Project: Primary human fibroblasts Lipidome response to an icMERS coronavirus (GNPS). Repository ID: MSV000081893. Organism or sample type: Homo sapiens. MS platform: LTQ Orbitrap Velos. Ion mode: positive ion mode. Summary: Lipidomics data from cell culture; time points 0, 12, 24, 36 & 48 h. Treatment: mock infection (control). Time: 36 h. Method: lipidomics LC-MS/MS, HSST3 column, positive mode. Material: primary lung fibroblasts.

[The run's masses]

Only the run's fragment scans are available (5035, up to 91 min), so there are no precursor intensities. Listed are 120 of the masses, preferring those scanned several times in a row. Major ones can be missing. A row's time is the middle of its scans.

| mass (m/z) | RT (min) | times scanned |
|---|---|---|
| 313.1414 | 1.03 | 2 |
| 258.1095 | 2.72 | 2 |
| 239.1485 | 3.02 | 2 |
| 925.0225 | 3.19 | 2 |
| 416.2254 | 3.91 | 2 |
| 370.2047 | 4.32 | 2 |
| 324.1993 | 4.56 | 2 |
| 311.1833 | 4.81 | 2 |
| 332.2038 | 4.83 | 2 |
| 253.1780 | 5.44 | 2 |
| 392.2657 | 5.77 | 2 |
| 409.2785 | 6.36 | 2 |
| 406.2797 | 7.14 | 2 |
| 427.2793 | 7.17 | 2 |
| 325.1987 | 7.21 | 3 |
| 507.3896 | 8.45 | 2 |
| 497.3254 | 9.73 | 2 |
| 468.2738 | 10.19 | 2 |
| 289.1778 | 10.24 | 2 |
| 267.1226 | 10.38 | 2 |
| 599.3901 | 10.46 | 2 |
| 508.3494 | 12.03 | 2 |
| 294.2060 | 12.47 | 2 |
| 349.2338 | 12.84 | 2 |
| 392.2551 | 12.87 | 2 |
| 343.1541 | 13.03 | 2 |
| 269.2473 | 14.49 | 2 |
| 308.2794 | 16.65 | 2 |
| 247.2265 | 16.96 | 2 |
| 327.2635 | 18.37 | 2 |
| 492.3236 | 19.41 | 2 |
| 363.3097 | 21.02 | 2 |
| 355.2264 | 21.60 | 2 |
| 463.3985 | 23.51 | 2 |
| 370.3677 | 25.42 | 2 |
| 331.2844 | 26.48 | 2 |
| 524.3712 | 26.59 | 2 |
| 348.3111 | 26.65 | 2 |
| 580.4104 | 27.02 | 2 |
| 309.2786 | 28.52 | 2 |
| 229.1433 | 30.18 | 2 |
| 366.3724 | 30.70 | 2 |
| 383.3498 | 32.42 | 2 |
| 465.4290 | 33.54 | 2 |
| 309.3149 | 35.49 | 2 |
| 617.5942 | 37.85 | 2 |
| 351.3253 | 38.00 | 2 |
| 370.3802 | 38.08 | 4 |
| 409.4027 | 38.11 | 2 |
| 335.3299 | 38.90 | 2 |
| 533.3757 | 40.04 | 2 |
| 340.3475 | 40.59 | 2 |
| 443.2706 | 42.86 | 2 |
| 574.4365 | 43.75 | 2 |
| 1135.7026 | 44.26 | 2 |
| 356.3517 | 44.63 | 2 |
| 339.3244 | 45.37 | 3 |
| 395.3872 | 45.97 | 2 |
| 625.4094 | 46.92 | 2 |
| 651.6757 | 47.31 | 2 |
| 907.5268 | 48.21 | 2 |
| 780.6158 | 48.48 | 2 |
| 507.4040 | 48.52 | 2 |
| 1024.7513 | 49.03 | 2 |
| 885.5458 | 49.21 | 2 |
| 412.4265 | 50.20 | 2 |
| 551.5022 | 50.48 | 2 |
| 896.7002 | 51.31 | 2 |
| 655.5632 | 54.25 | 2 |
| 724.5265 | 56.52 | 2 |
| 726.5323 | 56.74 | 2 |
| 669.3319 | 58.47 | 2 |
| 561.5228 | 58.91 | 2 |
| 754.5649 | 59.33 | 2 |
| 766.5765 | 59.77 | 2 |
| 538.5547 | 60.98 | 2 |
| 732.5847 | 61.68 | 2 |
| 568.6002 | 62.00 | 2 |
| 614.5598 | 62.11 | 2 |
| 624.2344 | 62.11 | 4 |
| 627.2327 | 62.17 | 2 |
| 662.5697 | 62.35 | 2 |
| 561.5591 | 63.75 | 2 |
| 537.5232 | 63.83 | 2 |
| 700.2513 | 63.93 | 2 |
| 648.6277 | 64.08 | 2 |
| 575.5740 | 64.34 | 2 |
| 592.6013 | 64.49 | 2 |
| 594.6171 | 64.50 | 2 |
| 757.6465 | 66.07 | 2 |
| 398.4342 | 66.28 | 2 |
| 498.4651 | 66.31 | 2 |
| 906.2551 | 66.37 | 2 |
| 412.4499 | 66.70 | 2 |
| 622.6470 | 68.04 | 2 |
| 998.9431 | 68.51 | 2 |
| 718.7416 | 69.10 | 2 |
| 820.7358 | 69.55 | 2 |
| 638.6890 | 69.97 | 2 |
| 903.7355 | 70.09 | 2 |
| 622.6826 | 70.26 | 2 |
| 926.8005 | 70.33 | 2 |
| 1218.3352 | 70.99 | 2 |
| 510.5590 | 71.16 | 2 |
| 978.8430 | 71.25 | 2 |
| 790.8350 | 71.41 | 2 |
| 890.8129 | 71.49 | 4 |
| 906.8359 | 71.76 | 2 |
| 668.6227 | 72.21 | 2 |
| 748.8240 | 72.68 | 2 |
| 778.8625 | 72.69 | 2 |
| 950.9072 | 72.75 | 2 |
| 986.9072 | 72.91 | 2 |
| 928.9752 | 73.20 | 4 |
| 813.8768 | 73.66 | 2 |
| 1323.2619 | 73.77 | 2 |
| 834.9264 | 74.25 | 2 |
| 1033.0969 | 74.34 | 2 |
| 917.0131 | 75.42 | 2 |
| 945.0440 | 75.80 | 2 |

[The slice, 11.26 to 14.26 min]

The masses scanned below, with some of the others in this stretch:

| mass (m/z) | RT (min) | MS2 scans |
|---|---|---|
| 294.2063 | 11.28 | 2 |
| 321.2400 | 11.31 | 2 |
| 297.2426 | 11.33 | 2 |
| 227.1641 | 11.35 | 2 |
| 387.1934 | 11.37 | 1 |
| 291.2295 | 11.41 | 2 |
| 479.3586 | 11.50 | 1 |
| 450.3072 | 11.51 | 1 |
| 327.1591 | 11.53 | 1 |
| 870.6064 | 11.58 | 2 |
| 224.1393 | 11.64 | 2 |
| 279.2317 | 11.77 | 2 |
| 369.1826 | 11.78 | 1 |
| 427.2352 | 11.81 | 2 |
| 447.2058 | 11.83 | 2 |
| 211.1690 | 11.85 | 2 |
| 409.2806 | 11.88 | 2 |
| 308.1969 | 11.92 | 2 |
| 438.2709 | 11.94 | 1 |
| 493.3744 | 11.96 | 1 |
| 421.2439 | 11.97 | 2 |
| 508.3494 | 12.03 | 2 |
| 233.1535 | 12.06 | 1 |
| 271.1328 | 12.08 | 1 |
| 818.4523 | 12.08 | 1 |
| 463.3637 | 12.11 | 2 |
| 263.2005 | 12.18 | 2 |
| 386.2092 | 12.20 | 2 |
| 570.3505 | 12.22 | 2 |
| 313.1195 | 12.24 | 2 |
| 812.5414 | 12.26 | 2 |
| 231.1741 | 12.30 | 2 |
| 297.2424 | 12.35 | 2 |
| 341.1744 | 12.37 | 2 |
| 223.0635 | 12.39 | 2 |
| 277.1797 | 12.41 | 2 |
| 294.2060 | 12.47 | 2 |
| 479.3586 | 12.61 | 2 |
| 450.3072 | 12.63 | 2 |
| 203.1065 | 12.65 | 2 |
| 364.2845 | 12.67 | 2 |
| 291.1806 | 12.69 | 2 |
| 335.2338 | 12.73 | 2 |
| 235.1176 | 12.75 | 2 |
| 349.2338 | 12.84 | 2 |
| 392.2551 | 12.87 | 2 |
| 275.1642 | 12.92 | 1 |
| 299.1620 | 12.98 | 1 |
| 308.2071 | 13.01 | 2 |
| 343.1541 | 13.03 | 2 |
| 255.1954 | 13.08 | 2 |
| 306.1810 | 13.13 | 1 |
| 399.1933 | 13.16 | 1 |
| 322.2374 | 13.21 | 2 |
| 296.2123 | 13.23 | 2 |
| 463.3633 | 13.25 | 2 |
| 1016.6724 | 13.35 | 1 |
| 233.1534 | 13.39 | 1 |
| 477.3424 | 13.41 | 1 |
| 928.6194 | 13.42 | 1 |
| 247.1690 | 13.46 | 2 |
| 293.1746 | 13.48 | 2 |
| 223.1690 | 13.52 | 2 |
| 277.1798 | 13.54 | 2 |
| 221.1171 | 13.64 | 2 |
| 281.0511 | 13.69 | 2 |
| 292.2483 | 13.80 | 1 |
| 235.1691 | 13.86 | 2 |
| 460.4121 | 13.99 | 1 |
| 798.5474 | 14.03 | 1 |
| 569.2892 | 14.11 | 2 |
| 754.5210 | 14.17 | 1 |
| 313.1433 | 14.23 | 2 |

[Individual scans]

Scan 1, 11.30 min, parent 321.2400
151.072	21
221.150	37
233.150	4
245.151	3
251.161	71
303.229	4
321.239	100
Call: Best ion formula, uncertain: C18H34NaO3+. This spectrum alone may not be enough to confirm it.
Annotated peaks: m/z 321.239 C18H34NaO3+ (precursor); m/z 303.229 C18H32NaO2+; m/z 251.161 C13H24NaO3+; m/z 233.150 C13H22NaO2+; m/z 221.150 C12H22NaO2+; m/z 151.072 C7H12NaO2+

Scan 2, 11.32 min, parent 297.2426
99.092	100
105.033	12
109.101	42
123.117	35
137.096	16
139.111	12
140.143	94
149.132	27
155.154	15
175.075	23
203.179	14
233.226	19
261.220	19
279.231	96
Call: Ion formula C18H33O3+; adduct and structure open.
Annotated peaks: m/z 279.231 C18H31O2+; m/z 261.220 C18H29O+; m/z 233.226 C17H29+; m/z 203.179 C15H23+; m/z 149.132 C11H17+; m/z 139.111 C9H15O+; m/z 137.096 C9H13O+; m/z 123.117 C9H15+; m/z 109.101 C8H13+; m/z 105.033 C7H5O+

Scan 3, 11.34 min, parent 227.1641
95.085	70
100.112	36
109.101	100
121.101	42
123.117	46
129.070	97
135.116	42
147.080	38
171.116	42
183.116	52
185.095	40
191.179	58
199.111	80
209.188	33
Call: Likely formula C13H22O3 ([M+H]+, ion C13H23O3+).
Annotated peaks: m/z 147.080 C10H11O+; m/z 135.116 C10H15+; m/z 129.070 C10H9+; m/z 123.117 C9H15+; m/z 121.101 C9H13+; m/z 109.101 C8H13+; m/z 95.085 C7H11+

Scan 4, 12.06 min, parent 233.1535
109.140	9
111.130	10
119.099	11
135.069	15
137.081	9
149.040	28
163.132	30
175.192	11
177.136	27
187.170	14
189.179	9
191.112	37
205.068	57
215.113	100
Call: Best ion formula, uncertain: C15H21O2+. A better scan would help confirm this. Some main peaks are unassigned, so the spectrum may be mixed.

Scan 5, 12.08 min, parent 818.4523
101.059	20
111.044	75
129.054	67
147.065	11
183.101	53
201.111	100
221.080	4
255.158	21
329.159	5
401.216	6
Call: [M+NH4]+ of C40H64O16; best candidate, uncertain: O=C1CCCCC(=O)OCCCCOC(=O)CCCCC(=O)OCCCCOC(=O)CCCCC(=O)OCCCCOC(=O)CCCCC(=O)OCCCCO1.
Structure candidates for C40H64O16 [M+NH4]+, most likely first: O=C1CCCCC(=O)OCCCCOC(=O)CCCCC(=O)OCCCCOC(=O)CCCCC(=O)OCCCCOC(=O)CCCCC(=O)OCCCCO1 0.61; none of these 0.39
Annotated peaks: m/z 401.216 C20H33O8+; m/z 329.159 C16H25O7+; m/z 255.158 C14H23O4+; m/z 221.080 C12H13O4+; m/z 201.111 C10H17O4+; m/z 183.101 C10H15O3+; m/z 147.065 C6H11O4+; m/z 129.054 C6H9O3+; m/z 111.044 C6H7O2+; m/z 101.059 C5H9O2+

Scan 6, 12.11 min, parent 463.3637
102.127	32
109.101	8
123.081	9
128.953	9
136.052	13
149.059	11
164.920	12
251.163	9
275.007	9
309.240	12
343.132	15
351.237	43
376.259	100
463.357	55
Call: By mass alone: 123.081 C8H11O+, 109.101 C8H13+, 102.127 C6H16N+. Tentative formulas, best first: C26H47N4O3+ 0.08. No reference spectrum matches.

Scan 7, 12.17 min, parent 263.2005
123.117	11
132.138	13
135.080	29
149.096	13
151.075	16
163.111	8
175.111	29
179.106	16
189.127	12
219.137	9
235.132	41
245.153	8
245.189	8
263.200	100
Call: Best ion formula, uncertain: C17H27O2+.
Annotated peaks: m/z 263.200 C17H27O2+ (precursor); m/z 245.189 C17H25O+; m/z 219.137 C14H19O2+; m/z 189.127 C13H17O+; m/z 179.106 C11H15O2+; m/z 175.111 C12H15O+; m/z 163.111 C11H15O+; m/z 151.075 C9H11O2+; m/z 149.096 C10H13O+; m/z 135.080 C9H11O+; m/z 123.117 C9H15+

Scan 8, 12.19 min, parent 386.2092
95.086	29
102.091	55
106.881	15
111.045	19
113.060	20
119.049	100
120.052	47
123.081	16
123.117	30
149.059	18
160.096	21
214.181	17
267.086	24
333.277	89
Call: By mass alone: 123.117 C9H15+, 123.081 C8H11O+, 111.045 C6H7O2+, 95.086 C7H11+. No confident formula. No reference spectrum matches.

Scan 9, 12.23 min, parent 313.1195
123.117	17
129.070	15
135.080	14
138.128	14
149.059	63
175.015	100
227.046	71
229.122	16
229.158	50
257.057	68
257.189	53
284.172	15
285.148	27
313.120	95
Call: Mass differences fit C4H8 to 257.057. By mass alone: 138.128 C9H16N+, 129.070 C10H9+, 123.117 C9H15+. No confident formula. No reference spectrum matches.

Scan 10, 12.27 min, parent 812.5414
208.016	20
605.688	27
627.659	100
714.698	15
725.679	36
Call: Best ion formula, uncertain: C44H79NO10P+. Some main peaks are unassigned, so the spectrum may be mixed.

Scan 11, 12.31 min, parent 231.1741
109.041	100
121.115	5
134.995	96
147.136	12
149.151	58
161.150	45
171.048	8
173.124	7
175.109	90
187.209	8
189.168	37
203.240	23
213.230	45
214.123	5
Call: Ion formula C16H23O+; adduct and structure open. A better scan would help confirm this. Some main peaks are unassigned, so the spectrum may be mixed.

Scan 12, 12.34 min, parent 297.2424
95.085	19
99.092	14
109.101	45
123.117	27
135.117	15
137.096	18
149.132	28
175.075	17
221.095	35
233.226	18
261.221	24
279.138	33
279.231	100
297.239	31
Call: Likely formula C18H32O3 ([M+H]+, ion C18H33O3+).
Annotated peaks: m/z 297.239 C18H33O3+ (precursor); m/z 279.231 C18H31O2+; m/z 261.221 C18H29O+; m/z 233.226 C17H29+; m/z 149.132 C11H17+; m/z 137.096 C9H13O+; m/z 135.117 C10H15+; m/z 123.117 C9H15+; m/z 109.101 C8H13+; m/z 95.085 C7H11+

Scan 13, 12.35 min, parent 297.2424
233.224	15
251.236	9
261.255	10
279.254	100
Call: Best ion formula, uncertain: C18H33O3+. Some main peaks are unassigned, so the spectrum may be mixed.

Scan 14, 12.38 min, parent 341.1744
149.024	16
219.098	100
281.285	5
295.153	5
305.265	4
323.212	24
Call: Ion formula C21H25O4+; adduct and structure open. A better scan would help confirm this. Some main peaks are unassigned, so the spectrum may be mixed.

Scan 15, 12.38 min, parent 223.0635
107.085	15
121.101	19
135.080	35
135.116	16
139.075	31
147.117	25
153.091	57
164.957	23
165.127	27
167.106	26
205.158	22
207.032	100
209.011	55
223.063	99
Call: By mass alone: 107.085 C8H11+. No confident formula. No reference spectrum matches.

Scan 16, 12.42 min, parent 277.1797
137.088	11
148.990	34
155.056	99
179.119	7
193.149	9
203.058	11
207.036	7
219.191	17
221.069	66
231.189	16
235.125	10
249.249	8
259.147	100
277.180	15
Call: Ion formula C17H25O3+; adduct and structure open. A better scan would help confirm this. Some main peaks are unassigned, so the spectrum may be mixed.

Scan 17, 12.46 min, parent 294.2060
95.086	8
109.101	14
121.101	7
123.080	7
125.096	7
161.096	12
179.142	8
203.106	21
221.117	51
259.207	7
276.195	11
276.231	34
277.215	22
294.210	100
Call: Mass differences fit H2O to 276.195. By mass alone: 121.101 C9H13+, 109.101 C8H13+, 95.086 C7H11+. No confident formula. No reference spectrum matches.

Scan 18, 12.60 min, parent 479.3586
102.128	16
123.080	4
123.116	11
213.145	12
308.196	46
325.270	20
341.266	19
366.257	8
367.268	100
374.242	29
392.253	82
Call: By mass alone: 123.116 C9H15+, 102.128 C6H16N+. Tentative formulas, best first: C26H47N4O4+ 0.10. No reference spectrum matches.

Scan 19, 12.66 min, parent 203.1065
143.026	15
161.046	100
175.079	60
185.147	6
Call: Ion formula C13H15O2+; adduct and structure open. A better scan would help confirm this. Some main peaks are unassigned, so the spectrum may be mixed.

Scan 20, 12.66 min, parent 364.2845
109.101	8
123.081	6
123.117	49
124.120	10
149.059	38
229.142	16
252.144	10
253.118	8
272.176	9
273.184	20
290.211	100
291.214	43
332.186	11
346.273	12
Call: Best ion formula, uncertain: C22H38NO3+. A better scan would help confirm this.
Annotated peaks: m/z 346.273 C22H36NO2+; m/z 290.211 C18H28NO2+; m/z 149.059 C9H9O2+; m/z 123.117 C9H15+; m/z 123.081 C8H11O+; m/z 109.101 C8H13+

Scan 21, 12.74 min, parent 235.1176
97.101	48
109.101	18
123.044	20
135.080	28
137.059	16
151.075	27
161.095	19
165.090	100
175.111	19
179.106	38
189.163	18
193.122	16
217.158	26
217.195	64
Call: By mass alone: 97.101 C7H13+. No confident formula. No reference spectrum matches.

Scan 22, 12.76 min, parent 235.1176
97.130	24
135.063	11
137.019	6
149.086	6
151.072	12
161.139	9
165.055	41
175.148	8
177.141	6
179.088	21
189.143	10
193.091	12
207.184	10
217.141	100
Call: By mass alone: 161.139 C6H17N4O+. No confident formula. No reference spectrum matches.

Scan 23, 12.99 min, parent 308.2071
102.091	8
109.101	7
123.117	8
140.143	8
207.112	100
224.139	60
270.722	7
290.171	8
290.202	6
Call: By mass alone: 140.143 C9H18N+. No confident formula. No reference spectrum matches.

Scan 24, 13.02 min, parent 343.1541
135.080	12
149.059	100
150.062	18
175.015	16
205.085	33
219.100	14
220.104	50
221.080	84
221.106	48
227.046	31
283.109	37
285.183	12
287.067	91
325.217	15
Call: Probably not a sample metabolite as such: calcium adduct ion, CaC14H27N2O5+.

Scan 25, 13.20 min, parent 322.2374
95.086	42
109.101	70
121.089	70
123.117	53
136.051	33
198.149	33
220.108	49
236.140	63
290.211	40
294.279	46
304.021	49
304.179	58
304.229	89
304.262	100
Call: Mass differences fit CH4O to 290.211. By mass alone: 123.117 C9H15+, 109.101 C8H13+, 95.086 C7H11+. No confident formula. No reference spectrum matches.

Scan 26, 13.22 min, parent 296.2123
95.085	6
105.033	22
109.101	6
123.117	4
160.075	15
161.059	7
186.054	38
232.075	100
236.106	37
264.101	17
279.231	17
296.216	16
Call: By mass alone: 109.101 C8H13+, 95.085 C7H11+. No confident formula. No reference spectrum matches.

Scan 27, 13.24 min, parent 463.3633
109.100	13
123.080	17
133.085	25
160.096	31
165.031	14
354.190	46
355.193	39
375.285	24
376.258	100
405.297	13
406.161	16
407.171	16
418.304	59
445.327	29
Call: Mass differences fit C2H7N to 418.304. By mass alone: 109.100 C8H13+. No confident formula. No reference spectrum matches.

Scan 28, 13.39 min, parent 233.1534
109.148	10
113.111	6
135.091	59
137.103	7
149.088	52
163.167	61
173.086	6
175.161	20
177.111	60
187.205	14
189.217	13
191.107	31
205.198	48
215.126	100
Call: Mass differences fit C3H6 to 191.107. No confident formula. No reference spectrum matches.

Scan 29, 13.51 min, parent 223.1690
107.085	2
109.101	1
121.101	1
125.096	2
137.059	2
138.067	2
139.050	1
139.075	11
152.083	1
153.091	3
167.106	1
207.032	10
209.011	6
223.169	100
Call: Reads as siloxane background ion.

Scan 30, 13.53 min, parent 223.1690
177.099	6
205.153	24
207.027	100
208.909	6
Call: Reads as siloxane background ion. A better scan would help confirm this.

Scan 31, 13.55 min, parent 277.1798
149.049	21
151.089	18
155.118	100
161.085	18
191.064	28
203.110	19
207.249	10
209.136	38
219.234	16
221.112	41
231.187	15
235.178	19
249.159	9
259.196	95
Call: Ion formula C17H25O3+; adduct and structure open. A better scan would help confirm this. Some main peaks are unassigned, so the spectrum may be mixed.

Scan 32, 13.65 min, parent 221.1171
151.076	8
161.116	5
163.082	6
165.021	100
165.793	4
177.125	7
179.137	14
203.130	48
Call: Ion formula C13H17O3+; adduct and structure open. A better scan would help confirm this. Some main peaks are unassigned, so the spectrum may be mixed.

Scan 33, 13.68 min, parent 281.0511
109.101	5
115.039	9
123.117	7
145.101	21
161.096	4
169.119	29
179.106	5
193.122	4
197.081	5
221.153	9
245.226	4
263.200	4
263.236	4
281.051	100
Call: By mass alone: 115.039 C5H7O3+. No confident formula. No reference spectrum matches.

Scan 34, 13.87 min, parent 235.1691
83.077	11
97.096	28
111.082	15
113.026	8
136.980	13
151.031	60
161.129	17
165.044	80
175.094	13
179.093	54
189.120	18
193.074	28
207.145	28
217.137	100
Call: Ion formula C15H23O2+; adduct and structure open. A better scan would help confirm this. Some main peaks are unassigned, so the spectrum may be mixed.

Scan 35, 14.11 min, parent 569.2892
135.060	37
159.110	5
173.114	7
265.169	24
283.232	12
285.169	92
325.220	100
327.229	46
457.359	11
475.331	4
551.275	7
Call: Best ion formula, uncertain: C36H41O6+. A better scan would help confirm this. Some main peaks are unassigned, so the spectrum may be mixed.

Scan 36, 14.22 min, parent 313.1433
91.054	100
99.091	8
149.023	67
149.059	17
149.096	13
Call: [M+H]+ of C19H20O4; a weak lead is Benzyl butyl phthalate, CCCCOC(=O)c1ccccc1C(=O)OCc1ccccc1 or something close to it.
Structure candidates for C19H20O4 [M+H]+, most likely first: Benzyl butyl phthalate, CCCCOC(=O)c1ccccc1C(=O)OCc1ccccc1 0.36; none of these 0.64
Annotated peaks: m/z 149.096 C10H13O+; m/z 149.059 C9H9O2+; m/z 149.023 C8H5O3+; m/z 91.054 C7H7+

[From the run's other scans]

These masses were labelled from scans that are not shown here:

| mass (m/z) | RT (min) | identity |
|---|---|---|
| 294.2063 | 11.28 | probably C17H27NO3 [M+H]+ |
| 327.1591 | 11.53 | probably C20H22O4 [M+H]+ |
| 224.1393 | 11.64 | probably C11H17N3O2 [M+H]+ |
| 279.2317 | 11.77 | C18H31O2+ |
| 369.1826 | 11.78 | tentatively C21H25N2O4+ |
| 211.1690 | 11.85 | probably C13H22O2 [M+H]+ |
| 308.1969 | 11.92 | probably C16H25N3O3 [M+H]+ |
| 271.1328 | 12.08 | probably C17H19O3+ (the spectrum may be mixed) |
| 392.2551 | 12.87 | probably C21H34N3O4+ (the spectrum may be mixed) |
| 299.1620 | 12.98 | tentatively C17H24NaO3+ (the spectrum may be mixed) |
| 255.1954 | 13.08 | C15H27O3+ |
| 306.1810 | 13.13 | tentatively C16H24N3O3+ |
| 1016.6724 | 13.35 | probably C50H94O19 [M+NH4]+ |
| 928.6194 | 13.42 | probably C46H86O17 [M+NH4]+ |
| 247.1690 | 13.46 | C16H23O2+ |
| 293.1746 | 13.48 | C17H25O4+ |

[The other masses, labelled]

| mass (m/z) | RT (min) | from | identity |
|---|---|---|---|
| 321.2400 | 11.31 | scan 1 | tentatively C18H34NaO3+ |
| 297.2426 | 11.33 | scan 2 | C18H33O3+ |
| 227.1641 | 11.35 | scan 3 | probably C13H22O3 [M+H]+ |
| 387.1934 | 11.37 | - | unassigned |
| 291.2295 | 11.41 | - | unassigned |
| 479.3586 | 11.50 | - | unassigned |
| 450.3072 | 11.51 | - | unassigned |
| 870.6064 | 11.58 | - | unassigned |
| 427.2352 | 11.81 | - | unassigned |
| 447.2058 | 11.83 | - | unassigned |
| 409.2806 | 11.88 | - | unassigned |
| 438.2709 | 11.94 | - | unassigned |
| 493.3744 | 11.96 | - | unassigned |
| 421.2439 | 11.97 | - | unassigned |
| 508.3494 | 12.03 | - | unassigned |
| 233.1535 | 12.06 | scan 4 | tentatively C15H21O2+ (the spectrum may be mixed) |
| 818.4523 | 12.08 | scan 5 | tentatively O=C1CCCCC(=O)OCCCCOC(=O)CCCCC(=O)OCCCCOC(=O)CCCCC(=O)OCCCCOC(=O)CCCCC(=O)OCCCCO1, C40H64O16 [M+NH4]+, usually a lab contaminant |
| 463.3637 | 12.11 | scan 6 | unassigned |
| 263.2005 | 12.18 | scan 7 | tentatively C17H27O2+ |
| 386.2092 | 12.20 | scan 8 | unassigned |
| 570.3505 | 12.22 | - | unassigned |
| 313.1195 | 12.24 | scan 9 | unassigned |
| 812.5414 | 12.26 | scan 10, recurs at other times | tentatively C44H79NO10P+ (the spectrum may be mixed) (perhaps background, or a peak's tail) |
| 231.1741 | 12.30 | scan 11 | probably C16H23O+ (the spectrum may be mixed) |
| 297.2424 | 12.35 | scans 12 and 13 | probably C18H32O3 [M+H]+ |
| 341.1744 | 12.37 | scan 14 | probably C21H25O4+ (the spectrum may be mixed) |
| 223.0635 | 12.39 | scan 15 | unassigned |
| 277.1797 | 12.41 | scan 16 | probably C17H25O3+ (the spectrum may be mixed) |
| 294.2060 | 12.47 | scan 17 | unassigned |
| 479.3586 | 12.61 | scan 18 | unassigned |
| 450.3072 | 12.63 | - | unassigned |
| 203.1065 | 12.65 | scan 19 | probably C13H15O2+ (the spectrum may be mixed) |
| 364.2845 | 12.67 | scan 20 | tentatively C22H38NO3+ |
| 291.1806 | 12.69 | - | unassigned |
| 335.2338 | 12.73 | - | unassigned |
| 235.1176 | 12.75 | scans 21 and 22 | unassigned |
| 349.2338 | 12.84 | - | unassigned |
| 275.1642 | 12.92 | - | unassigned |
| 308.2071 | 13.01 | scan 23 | unassigned |
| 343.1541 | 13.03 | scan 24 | probably a calcium adduct ion |
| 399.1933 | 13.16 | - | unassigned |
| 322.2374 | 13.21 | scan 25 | unassigned |
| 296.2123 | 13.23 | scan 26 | unassigned |
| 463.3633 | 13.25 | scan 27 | unassigned |
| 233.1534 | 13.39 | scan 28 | unassigned |
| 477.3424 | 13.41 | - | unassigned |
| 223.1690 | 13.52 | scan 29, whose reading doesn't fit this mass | unassigned |
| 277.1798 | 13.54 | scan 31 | probably C17H25O3+ (the spectrum may be mixed) |
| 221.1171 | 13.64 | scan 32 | probably C13H17O3+ (the spectrum may be mixed) |
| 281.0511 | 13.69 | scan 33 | unassigned |
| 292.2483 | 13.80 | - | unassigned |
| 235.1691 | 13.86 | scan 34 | probably C15H23O2+ (the spectrum may be mixed) |
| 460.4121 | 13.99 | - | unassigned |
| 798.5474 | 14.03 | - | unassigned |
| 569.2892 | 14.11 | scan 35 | tentatively C36H41O6+ (the spectrum may be mixed) |
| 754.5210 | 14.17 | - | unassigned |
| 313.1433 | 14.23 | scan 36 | tentatively Benzyl butyl phthalate or an isomer, C19H20O4 [M+H]+, usually a lab contaminant |